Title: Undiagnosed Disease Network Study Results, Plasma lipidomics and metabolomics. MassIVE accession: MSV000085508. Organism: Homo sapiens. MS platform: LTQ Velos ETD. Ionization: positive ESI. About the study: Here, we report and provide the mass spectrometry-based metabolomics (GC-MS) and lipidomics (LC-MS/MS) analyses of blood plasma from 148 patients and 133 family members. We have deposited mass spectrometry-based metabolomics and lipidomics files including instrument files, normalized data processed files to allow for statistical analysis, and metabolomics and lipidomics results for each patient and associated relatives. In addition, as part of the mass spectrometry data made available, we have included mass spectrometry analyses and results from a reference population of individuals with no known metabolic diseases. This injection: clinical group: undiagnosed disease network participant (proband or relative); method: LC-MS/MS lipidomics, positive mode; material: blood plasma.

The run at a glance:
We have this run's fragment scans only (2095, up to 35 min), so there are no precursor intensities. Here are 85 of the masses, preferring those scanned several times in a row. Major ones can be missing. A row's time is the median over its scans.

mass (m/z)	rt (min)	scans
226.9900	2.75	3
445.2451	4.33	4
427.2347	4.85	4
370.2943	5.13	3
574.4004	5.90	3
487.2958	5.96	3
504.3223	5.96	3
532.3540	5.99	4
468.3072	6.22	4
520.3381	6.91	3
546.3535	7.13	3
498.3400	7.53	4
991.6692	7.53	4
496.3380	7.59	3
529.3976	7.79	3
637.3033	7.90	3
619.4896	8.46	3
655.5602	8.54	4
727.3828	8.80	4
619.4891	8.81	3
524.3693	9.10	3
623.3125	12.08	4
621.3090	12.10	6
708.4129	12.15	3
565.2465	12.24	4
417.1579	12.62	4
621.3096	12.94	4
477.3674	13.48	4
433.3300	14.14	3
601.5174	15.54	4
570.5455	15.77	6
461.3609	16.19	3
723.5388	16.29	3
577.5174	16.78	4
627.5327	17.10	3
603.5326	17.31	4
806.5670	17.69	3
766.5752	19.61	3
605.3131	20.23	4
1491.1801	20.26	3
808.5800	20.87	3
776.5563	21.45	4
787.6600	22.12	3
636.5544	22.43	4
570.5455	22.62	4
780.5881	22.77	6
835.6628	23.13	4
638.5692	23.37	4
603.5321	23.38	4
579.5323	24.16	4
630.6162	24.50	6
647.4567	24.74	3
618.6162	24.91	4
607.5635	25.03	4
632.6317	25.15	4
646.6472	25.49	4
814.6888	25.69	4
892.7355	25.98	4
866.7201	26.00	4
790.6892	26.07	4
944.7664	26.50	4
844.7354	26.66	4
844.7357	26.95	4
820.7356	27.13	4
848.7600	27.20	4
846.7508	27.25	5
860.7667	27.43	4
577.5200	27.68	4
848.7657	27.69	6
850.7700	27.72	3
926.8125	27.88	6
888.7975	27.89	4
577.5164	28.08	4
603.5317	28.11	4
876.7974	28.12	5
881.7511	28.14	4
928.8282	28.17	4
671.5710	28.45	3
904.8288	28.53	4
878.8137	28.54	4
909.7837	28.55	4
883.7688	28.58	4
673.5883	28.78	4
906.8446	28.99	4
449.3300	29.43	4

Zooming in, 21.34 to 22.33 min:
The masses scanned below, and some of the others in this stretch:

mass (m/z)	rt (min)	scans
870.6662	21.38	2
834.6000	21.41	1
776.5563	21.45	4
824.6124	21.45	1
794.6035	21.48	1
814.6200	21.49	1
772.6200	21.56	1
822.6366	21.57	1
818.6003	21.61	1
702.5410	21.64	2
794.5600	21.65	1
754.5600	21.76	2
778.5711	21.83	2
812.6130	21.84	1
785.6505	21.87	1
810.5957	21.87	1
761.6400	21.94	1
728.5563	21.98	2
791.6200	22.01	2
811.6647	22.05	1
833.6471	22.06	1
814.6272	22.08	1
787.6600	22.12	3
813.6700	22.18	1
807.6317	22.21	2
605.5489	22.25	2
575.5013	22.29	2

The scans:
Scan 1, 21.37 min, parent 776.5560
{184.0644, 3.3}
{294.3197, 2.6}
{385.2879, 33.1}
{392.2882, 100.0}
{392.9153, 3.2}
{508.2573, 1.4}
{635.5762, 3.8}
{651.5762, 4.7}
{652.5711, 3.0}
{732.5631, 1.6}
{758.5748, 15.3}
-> Best ion formula, uncertain: C45H79NO7P+. This scan alone may not settle the call.

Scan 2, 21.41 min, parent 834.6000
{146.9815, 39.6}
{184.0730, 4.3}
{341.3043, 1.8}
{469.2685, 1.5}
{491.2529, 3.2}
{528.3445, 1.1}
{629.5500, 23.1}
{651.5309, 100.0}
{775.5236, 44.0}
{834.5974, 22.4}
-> Best ion formula, uncertain: C46H86NNaO8P+. Class: Glycerophospholipids.
Assigned peaks:
- 146.9815: C2H5NaO4P+
- 629.5500: C41H73O4+
- 775.5236: C43H77NaO8P+ (loss of C3H9N)
- 834.5974: C46H86NNaO8P+ (precursor)

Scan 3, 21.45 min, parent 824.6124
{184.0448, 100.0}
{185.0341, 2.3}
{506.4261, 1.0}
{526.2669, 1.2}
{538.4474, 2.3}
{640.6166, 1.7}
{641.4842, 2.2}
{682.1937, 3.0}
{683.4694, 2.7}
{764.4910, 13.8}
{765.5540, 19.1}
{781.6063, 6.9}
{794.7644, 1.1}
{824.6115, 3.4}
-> Best ion formula, uncertain: C47H87NO8P+. This scan alone may not settle the call.

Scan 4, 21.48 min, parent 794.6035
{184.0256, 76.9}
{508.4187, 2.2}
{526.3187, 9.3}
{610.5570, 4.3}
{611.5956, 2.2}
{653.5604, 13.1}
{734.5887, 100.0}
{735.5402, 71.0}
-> Best ion formula, uncertain: C46H85NO7P+. This scan alone may not settle the call.

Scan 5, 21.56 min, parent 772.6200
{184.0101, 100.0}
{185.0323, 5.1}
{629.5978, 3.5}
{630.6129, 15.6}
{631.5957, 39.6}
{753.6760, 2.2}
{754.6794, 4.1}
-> Best ion formula, uncertain: C44H87NO7P+. Some main peaks are unassigned, so the spectrum may be mixed.

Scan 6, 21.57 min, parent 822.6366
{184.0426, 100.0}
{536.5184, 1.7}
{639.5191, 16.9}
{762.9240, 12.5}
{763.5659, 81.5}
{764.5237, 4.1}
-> Best ion formula, uncertain: C48H89NO7P+. This scan alone may not settle the call.

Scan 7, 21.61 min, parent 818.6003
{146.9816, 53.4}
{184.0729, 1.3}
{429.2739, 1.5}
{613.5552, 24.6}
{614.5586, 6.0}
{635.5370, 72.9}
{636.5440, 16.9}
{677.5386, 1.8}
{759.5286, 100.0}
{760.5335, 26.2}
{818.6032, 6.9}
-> C46H86NNaO7P+; most likely C46H86NO7P as [M+Na]+. No structure assigned. Class: Glycerophospholipids.
Assigned peaks:
- 146.9816: C2H5NaO4P+
- 613.5552: C41H73O3+
- 759.5286: C43H77NaO7P+ (loss of C3H9N)
- 818.6032: C46H86NNaO7P+ (precursor)

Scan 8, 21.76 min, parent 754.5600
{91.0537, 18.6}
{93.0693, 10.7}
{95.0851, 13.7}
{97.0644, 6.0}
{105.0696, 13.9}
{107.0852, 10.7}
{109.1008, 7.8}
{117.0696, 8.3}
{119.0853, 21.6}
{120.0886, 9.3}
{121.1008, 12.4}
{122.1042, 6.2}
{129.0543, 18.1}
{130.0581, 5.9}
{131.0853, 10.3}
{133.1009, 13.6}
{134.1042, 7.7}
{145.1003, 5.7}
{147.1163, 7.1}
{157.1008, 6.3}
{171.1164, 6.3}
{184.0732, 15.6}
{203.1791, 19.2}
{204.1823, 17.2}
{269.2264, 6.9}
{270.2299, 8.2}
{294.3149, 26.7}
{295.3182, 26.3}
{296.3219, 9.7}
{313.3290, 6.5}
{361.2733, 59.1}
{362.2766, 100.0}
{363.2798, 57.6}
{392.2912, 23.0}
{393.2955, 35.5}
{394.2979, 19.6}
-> By mass alone: 171.1164 C13H15+, 157.1008 C12H13+, 147.1163 C11H15+, 145.1003 C11H13+, 133.1009 C10H13+, 131.0853 C10H11+, 129.0543 C6H9O3+, 121.1008 C9H13+, 119.0853 C9H11+, 117.0696 C9H9+, 109.1008 C8H13+, 107.0852 C8H11+, 105.0696 C8H9+, 97.0644 C6H9O+, 95.0851 C7H11+, 93.0693 C7H9+, 91.0537 C7H7+. Commonly read as 91.0537 (benzyl or tropylium), though other structures fit.

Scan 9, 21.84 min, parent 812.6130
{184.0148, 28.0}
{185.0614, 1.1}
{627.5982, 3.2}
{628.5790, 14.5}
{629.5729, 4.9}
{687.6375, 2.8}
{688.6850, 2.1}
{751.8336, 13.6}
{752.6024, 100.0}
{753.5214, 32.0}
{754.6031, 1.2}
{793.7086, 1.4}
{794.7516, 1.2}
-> Best ion formula, uncertain: C46H87NO8P+. This scan alone may not settle the call.

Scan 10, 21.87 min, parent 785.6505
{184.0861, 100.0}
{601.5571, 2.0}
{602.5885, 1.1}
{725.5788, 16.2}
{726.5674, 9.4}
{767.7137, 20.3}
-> Likely the lipid SM 40:2;O2 (C45H89N2O6P, [M+H]+).

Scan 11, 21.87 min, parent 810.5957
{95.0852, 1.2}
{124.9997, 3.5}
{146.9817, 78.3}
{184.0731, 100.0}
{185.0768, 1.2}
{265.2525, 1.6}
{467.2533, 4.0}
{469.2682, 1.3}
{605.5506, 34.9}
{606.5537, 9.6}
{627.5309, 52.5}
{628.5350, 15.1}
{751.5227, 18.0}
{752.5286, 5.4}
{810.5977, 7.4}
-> Ion formula C44H86NNaO8P+; adduct and structure open. This scan alone may not settle the call.
Assigned peaks:
- 146.9817: C2H5NaO4P+
- 467.2533: C23H41NaO6P+
- 605.5506: C39H73O4+
- 751.5227: C41H77NaO8P+ (loss of C3H9N)
- 810.5977: C44H86NNaO8P+ (precursor)

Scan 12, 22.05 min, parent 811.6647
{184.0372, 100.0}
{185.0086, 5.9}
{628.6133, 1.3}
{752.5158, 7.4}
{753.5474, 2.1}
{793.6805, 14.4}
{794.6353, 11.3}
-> Best ion formula, uncertain: C47H92N2O6P+. This scan alone may not settle the call.
Assigned peaks:
- 184.0372: C4H11NO5P+

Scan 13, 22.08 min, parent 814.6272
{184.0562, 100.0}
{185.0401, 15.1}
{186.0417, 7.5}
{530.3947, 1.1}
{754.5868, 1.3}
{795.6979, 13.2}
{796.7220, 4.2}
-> Ion formula C46H89NO8P+; adduct and structure open. This scan alone may not settle the call.

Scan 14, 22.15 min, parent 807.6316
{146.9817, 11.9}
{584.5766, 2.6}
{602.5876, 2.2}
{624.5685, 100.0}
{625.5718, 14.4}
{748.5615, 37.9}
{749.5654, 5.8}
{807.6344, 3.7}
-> Tentatively the lipid SM 40:2;O2 (C45H89N2O6P, [M+Na]+).
Assigned peaks:
- 146.9817: C2H5NaO4P+
- 748.5615: C42H80NNaO6P+ (loss of C3H9N)
- 807.6344: C45H89N2NaO6P+ (precursor)

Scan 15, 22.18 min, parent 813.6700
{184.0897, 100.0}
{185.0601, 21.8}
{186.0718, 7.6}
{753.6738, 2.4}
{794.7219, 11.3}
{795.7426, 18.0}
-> Best ion formula, uncertain: C47H92N2O6P+. What was isolated is the M+2 isotope of that ion.

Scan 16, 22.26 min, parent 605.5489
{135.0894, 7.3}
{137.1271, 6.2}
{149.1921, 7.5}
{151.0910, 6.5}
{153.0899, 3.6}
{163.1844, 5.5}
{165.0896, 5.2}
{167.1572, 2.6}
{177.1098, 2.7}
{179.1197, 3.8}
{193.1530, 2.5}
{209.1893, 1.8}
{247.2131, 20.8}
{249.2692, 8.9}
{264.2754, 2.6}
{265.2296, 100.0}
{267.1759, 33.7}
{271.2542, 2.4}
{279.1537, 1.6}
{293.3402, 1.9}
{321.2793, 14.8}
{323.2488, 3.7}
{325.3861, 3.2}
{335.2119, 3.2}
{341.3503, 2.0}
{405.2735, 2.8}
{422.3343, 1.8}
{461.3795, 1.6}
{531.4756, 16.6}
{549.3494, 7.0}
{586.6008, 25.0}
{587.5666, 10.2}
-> Ion formula C39H73O4+; adduct and structure open. This scan alone may not settle the call.

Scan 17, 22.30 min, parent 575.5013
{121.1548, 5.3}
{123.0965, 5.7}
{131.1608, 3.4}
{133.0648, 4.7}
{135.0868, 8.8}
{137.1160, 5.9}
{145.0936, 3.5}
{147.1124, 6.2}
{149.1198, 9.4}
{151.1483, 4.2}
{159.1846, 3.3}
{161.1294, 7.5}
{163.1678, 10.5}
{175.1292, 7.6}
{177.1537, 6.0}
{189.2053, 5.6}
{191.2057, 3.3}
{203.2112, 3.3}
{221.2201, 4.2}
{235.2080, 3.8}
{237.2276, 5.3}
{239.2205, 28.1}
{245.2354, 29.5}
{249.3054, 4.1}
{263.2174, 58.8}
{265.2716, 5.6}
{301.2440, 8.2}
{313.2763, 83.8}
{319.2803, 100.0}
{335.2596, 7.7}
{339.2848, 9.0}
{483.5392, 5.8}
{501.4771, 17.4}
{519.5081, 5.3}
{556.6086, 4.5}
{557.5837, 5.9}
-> Ion formula C37H67O4+; adduct and structure open. This scan alone may not settle the call. Some main peaks are unassigned, so the spectrum may be mixed.

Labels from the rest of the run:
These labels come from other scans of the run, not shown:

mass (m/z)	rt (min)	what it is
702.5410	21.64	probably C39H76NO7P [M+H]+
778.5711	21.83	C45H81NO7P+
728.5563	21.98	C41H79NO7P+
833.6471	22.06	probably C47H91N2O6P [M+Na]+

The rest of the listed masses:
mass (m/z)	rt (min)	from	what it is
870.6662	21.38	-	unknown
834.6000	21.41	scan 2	tentatively C46H86NNaO8P+
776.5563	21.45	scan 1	tentatively C45H79NO7P+
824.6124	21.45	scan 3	tentatively C47H87NO8P+
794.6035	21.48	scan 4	tentatively C46H85NO7P+
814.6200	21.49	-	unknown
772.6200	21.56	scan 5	tentatively C44H87NO7P+ (the spectrum may be mixed)
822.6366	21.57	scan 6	tentatively C48H89NO7P+
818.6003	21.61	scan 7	probably C46H86NO7P [M+Na]+
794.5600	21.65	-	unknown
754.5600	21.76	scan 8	unknown
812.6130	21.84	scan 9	tentatively C46H87NO8P+
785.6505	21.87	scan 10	likely SM 40:2;O2, C45H89N2O6P [M+H]+
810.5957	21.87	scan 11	probably C44H86NNaO8P+
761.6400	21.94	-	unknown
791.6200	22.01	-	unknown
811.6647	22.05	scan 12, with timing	probably [M+H]+ of the molecule that gives 833.6471 (C47H91N2O6P)
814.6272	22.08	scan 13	probably C46H89NO8P+
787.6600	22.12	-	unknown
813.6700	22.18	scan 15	perhaps an isotope peak of C47H92N2O6P+
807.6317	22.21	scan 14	tentatively SM 40:2;O2, C45H89N2O6P [M+Na]+
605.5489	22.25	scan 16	probably C39H73O4+
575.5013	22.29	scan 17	probably C37H67O4+ (the spectrum may be mixed)

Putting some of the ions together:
- At 22.06 min, 2 masses probably come from one molecule, C47H91N2O6P: 833.6471 [M+Na]+ and 811.6647 [M+H]+.